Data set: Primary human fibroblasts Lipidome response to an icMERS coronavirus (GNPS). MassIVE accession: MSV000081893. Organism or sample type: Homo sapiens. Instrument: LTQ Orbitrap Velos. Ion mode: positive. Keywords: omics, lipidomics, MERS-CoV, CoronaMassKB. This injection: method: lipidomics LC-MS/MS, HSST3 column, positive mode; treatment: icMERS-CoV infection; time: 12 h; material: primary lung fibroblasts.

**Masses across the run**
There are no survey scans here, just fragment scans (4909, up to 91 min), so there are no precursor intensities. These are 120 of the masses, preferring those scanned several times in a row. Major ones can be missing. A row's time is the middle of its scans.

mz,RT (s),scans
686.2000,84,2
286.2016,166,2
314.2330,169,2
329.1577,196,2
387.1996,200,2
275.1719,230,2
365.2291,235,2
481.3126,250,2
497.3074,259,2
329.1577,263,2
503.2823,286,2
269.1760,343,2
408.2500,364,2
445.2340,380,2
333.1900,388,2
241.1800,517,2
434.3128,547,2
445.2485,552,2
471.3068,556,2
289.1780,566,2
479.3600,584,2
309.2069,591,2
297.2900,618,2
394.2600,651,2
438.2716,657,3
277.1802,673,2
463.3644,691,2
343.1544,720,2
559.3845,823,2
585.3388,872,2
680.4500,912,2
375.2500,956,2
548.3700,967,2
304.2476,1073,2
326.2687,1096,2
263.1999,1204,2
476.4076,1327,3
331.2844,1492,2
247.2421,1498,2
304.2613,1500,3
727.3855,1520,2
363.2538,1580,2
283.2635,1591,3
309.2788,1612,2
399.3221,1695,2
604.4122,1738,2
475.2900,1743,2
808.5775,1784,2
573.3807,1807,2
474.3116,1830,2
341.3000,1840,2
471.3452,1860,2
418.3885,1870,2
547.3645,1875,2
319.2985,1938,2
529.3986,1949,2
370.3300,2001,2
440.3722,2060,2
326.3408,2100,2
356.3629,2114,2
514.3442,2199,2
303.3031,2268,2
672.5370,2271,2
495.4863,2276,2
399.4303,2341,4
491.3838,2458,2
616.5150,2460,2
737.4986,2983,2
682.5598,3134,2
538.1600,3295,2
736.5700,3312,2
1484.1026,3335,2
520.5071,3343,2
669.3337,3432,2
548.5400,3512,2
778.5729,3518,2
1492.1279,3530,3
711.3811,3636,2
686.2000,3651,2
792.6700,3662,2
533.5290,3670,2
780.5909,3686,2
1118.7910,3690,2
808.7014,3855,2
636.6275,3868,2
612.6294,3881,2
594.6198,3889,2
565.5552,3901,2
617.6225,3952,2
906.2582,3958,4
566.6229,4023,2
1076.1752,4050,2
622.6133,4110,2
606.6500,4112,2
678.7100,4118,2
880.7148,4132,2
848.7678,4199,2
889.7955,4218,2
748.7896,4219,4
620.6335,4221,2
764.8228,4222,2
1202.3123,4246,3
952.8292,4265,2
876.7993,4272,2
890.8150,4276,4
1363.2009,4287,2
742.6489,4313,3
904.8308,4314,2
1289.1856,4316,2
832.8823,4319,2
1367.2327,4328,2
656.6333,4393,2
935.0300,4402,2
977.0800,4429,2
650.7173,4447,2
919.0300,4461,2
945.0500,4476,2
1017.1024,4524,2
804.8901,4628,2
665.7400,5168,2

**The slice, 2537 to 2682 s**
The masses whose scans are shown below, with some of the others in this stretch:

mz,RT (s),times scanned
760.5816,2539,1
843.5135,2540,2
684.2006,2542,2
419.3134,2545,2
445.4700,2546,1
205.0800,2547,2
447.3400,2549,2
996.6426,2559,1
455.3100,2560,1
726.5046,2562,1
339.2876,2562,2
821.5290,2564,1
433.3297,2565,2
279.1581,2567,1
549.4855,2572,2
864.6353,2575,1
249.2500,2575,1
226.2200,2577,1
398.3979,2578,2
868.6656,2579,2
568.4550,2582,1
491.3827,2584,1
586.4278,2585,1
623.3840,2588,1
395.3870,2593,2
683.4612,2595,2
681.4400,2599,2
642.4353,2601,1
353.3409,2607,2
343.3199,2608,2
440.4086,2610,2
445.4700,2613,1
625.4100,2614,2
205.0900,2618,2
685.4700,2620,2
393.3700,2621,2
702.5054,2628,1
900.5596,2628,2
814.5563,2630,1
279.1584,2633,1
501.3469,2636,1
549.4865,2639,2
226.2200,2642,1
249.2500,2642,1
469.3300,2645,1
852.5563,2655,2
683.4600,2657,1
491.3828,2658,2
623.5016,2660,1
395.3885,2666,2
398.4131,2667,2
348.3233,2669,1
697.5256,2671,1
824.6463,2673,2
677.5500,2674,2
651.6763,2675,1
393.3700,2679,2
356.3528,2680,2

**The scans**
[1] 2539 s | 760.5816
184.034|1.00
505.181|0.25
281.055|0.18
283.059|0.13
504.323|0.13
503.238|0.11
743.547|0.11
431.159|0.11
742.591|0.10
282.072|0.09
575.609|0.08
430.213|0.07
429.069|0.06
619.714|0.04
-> Composition C42H83NO8P+; not identified further. A better scan would help confirm this.

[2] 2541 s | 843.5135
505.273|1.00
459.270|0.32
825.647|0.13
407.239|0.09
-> Best ion formula, uncertain: C46H77NaO10P+.

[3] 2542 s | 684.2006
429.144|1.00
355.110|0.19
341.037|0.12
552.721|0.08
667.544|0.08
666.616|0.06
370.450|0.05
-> Reads as siloxane background ion. A better scan would help confirm this.

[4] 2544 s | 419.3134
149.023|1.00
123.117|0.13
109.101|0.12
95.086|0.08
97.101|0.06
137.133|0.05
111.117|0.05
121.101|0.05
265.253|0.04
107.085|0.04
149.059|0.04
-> Ion C26H43O4+, likely [M+H]+ of C26H42O4; structure open. Likely class: Benzene and substituted derivatives.
Peak assignments: 265.253 C18H33O+; 149.059 C9H9O2+; 149.023 C8H5O3+; 137.133 C10H17+; 123.117 C9H15+; 121.101 C9H13+; 111.117 C8H15+; 109.101 C8H13+; 107.085 C8H11+; 97.101 C7H13+; 95.086 C7H11+
Structure candidates for C26H42O4 [M+H]+, most likely first: Diisononyl phthalate, CC(C)CCCCCCOC(=O)c1ccccc1C(=O)OCCCCCCC(C)C: 0.24; 2-(16-methylheptadecoxycarbonyl)benzoic acid, CC(C)CCCCCCCCCCCCCCCOC(=O)c1ccccc1C(=O)O: 0.07; 2-octadecoxycarbonylbenzoic acid, CCCCCCCCCCCCCCCCCCOC(=O)c1ccccc1C(=O)O: 0.06; Octyl decyl phthalate, CCCCCCCCCCOC(=O)c1ccccc1C(=O)OCCCCCCCC: 0.04; bis(2,3-dimethylheptan-2-yl) benzene-1,2-dicarboxylate, CCCCC(C)C(C)(C)OC(=O)c1ccccc1C(=O)OC(C)(C)C(C)CCCC: 0.03; other: 0.56

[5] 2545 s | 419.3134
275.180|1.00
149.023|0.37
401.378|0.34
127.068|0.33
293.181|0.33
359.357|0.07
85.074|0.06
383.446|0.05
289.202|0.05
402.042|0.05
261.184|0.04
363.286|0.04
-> Composition C26H43O4+; not identified further. A better scan would help confirm this. Much of the strong signal is not assigned to this ion.

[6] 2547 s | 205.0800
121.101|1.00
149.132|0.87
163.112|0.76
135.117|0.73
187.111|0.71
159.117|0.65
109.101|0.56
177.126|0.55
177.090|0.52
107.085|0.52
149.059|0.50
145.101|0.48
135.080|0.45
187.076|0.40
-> No formula scored well. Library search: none.

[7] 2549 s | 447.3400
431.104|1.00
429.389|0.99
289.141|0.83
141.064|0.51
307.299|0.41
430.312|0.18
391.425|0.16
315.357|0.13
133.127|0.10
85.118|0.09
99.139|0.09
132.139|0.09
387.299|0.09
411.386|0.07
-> Precursor loses NH3 to 430.312. Small ions: 132.139 C7H18NO+. No formula scored well. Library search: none.

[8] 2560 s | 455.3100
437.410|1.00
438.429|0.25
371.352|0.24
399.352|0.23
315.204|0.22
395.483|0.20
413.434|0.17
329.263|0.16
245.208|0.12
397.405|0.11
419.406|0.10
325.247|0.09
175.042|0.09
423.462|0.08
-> Best ion formula, uncertain: C27H44NaO4+. A better scan would help confirm this.

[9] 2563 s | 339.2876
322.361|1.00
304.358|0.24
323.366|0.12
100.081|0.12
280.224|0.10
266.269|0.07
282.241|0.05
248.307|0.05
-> Best ion formula, uncertain: C21H39O3+. A better scan would help confirm this. Much of the strong signal is not assigned to this ion.

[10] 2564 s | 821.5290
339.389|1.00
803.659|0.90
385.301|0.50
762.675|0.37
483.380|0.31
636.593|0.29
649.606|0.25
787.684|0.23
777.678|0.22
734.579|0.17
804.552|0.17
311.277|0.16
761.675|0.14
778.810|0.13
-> Best ion formula, uncertain: C46H78O10P+. A better scan would help confirm this. Much of the strong signal is not assigned to this ion.

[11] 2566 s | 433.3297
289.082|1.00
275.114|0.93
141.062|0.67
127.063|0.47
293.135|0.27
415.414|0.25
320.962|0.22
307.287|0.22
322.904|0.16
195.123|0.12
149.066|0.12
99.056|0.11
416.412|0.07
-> Best ion formula, uncertain: C27H45O4+. A better scan would help confirm this. Much of the strong signal is not assigned to this ion.

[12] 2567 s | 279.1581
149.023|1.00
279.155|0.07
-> Level 2: Dibutyl phthalate | C16H22O4 | [M+H]+ | CCCCOC(=O)c1ccccc1C(=O)OCCCC No standard was run, so an isomer is possible.
Peak assignments: 149.023 C8H5O3+

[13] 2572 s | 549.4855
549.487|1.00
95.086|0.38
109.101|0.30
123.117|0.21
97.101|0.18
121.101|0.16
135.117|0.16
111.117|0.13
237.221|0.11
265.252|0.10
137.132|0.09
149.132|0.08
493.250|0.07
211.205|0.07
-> Ion C35H65O4+, likely [M+H-H2O]+ of C35H66O5; structure open.
Peak assignments: 549.487 precursor; 265.252 C18H33O+; 237.221 C16H29O+; 211.205 C14H27O+; 149.132 C11H17+; 137.132 C10H17+; 135.117 C10H15+; 123.117 C9H15+; 121.101 C9H13+; 111.117 C8H15+; 109.101 C8H13+; 97.101 C7H13+; 95.086 C7H11+

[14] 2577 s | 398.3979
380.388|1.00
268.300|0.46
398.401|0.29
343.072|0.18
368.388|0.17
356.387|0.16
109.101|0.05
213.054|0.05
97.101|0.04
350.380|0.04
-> Ion C25H52NO2+, likely [M+H]+ of C25H51NO2; structure open.
Peak assignments: 398.401 precursor; 380.388 C25H50NO+; 368.388 C24H50NO+; 356.387 C23H50NO+; 350.380 C24H48N+; 268.300 C18H38N+; 109.101 C8H13+; 97.101 C7H13+

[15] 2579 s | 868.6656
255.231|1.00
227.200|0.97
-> Ion C46H94NO13+, likely [M+NH4]+ of C46H90O13; structure open.
Peak assignments: 255.231 C16H31O2+; 227.200 C14H27O2+
Structure candidates for C46H90O13 [M+NH4]+, most likely first: CCCCCCCCCCCCCC(=O)OCCOCCOCCOCCOCCOCCOCCOCCOCCOCCOC(=O)CCCCCCCCCCC (in silico): 0.22; other: 0.78

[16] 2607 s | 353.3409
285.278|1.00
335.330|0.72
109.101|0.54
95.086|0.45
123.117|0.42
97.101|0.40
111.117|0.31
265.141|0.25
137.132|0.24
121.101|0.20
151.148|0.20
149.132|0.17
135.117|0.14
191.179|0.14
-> Ion C23H45O2+, likely [M+H]+ of C23H44O2; structure open.
Peak assignments: 335.330 C23H43O+; 285.278 C18H37O2+; 191.179 C14H23+; 151.148 C11H19+; 149.132 C11H17+; 137.132 C10H17+; 135.117 C10H15+; 123.117 C9H15+; 121.101 C9H13+; 111.117 C8H15+; 109.101 C8H13+; 97.101 C7H13+; 95.086 C7H11+

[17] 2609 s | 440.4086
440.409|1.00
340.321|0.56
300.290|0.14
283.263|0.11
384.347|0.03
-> Ion C27H54NO3+, likely [M+H]+ of C27H53NO3; structure open.
Peak assignments: 440.409 precursor; 384.347 C23H46NO3+; 340.321 C21H42NO2+; 300.290 C18H38NO2+; 283.263 C18H35O2+
Structure candidates for C27H53NO3 [M+H]+, most likely first: CCCCCCCCCCCCCCCC(=O)OCCN1C(C)(C)CC(O)CC1(C)C (in silico): 0.20; other: 0.80

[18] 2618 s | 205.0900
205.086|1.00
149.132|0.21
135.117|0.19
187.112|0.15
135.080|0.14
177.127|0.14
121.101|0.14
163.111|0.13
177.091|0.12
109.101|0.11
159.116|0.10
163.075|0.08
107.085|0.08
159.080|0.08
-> Best ion formula, uncertain: C9H17O3S+. This spectrum alone may not be enough to confirm it.

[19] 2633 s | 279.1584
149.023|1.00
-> Tentatively Dibutyl phthalate, CCCCOC(=O)c1ccccc1C(=O)OCCCC or a related isomer (C16H22O4, [M+H]+). Likely class: Benzene and substituted derivatives.
Peak assignments: 149.023 C8H5O3+

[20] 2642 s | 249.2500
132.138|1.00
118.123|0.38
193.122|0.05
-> No formula scored well. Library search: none.

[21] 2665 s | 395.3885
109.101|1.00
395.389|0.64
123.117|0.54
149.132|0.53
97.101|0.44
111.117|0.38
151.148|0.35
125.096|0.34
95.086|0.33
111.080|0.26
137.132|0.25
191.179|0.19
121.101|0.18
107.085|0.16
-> Ion C26H51O2+, likely [M+H]+ of C26H50O2; structure open.
Peak assignments: 395.389 precursor; 191.179 C14H23+; 151.148 C11H19+; 149.132 C11H17+; 137.132 C10H17+; 125.096 C8H13O+; 123.117 C9H15+; 121.101 C9H13+; 111.117 C8H15+; 111.080 C7H11O+; 109.101 C8H13+; 107.085 C8H11+; 97.101 C7H13+; 95.086 C7H11+

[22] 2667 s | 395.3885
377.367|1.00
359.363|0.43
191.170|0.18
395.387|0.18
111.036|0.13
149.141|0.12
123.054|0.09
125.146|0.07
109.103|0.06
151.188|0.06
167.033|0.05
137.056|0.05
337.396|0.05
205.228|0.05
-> Composition C26H51O2+; not identified further. A better scan would help confirm this. Much of the strong signal is not assigned to this ion.

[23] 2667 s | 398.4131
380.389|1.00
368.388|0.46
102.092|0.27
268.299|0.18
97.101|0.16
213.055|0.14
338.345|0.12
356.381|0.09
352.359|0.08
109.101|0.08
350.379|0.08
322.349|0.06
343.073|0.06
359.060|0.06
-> Small ions: 109.101 C8H13+, 97.101 C7H13+. No formula scored well. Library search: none.

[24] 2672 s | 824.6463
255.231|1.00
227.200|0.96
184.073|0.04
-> Ion C44H90NO12+, likely [M+NH4]+ of C44H86O12; structure open.
Peak assignments: 255.231 C16H31O2+; 227.200 C14H27O2+
Structure candidates for C44H86O12 [M+NH4]+, most likely first: CCCCCCCCCCCCCC(=O)OCCOCCOCCOCCOCCOCCOCCOCCOCCOC(=O)CCCCCCCCCCC (in silico): 0.23; other: 0.77

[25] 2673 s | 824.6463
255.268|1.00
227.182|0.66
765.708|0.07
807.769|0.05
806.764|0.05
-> Ion C44H90NO12+, likely [M+NH4]+ of C44H86O12; structure open. Likely class: Glycerolipids. A better scan would help confirm this.
Peak assignments: 255.268 C17H35O+
Structure candidates for C44H86O12 [M+NH4]+, most likely first: CCCCCCCCCCCCCC(=O)OCCOCCOCCOCCOCCOCCOCCOCCOCCOC(=O)CCCCCCCCCCC (in silico): 0.19; other: 0.81

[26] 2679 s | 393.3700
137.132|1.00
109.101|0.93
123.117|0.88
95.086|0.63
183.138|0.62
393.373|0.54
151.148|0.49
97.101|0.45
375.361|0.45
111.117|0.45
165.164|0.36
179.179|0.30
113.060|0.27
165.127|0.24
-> Best ion formula, uncertain: C26H49O2+.
Peak assignments: 393.373 precursor; 375.361 C26H47O+; 183.138 C11H19O2+; 179.179 C13H23+; 165.164 C12H21+; 165.127 C11H17O+; 151.148 C11H19+; 137.132 C10H17+; 123.117 C9H15+; 113.060 C6H9O2+; 111.117 C8H15+; 109.101 C8H13+; 97.101 C7H13+; 95.086 C7H11+

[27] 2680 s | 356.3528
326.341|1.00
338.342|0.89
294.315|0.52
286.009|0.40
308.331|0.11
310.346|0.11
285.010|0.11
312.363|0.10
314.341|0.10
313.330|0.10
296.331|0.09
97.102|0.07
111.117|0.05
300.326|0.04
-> Ion C22H46NO2+, likely [M+H]+ of C22H45NO2; structure open.
Peak assignments: 338.342 C22H44NO+; 326.341 C21H44NO+; 314.341 C20H44NO+; 312.363 C21H46N+; 310.346 C21H44N+; 308.331 C21H42N+; 300.326 C19H42NO+; 296.331 C20H42N+; 294.315 C20H40N+; 111.117 C8H15+; 97.102 C7H13+

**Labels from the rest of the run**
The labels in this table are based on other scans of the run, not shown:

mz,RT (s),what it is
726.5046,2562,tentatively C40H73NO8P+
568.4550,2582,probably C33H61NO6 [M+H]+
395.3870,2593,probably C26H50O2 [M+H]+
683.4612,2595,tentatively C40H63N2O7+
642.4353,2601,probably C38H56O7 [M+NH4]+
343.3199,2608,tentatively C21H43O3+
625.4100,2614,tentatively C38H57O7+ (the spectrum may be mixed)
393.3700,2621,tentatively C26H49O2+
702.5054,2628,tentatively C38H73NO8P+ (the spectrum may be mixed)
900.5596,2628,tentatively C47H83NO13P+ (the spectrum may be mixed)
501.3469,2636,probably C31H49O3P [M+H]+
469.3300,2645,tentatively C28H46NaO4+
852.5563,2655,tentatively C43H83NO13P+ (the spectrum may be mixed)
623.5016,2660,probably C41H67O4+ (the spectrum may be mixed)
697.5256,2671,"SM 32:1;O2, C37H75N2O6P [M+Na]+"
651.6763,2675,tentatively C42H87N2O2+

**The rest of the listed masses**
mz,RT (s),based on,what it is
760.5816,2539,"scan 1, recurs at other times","probably C42H83NO8P+ (perhaps background, or a peak's tail)"
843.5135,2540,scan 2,tentatively C46H77NaO10P+
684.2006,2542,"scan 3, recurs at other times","probably a siloxane background ion (perhaps background, or a peak's tail)"
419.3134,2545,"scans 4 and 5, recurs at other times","probably C26H42O4 [M+H]+ (perhaps background, or a peak's tail)"
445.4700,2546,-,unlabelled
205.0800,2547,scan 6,unlabelled
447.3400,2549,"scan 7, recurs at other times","unlabelled (perhaps background, or a peak's tail)"
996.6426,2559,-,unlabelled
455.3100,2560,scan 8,tentatively C27H44NaO4+
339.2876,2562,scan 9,tentatively C21H39O3+ (the spectrum may be mixed)
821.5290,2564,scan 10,tentatively C46H78O10P+ (the spectrum may be mixed)
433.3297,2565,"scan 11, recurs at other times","tentatively C27H45O4+ (the spectrum may be mixed) (perhaps background, or a peak's tail)"
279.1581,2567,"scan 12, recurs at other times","putatively Dibutyl phthalate or an isomer, C16H22O4 [M+H]+, usually a lab contaminant (perhaps background, or a peak's tail)"
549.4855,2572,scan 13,probably C35H66O5 [M+H-H2O]+
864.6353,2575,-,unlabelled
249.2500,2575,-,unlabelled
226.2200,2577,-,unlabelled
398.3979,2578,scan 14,probably C25H51NO2 [M+H]+
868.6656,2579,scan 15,probably C46H90O13 [M+NH4]+
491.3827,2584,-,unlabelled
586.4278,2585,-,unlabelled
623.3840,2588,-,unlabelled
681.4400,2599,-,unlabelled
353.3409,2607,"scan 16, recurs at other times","probably C23H44O2 [M+H]+ (perhaps background, or a peak's tail)"
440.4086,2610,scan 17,probably C27H53NO3 [M+H]+
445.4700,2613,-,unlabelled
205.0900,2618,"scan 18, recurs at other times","tentatively C9H17O3S+ (perhaps background, or a peak's tail)"
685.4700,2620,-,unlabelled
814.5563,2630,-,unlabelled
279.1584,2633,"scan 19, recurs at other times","tentatively Dibutyl phthalate or an isomer, C16H22O4 [M+H]+, usually a lab contaminant (perhaps background, or a peak's tail)"
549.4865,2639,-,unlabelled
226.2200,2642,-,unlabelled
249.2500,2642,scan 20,unlabelled
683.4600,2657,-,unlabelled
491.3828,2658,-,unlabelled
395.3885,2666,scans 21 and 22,probably C26H50O2 [M+H]+
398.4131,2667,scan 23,unlabelled
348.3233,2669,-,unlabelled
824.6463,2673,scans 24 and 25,probably C44H86O12 [M+NH4]+
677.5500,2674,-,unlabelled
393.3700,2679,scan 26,tentatively C26H49O2+
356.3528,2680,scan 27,probably C22H45NO2 [M+H]+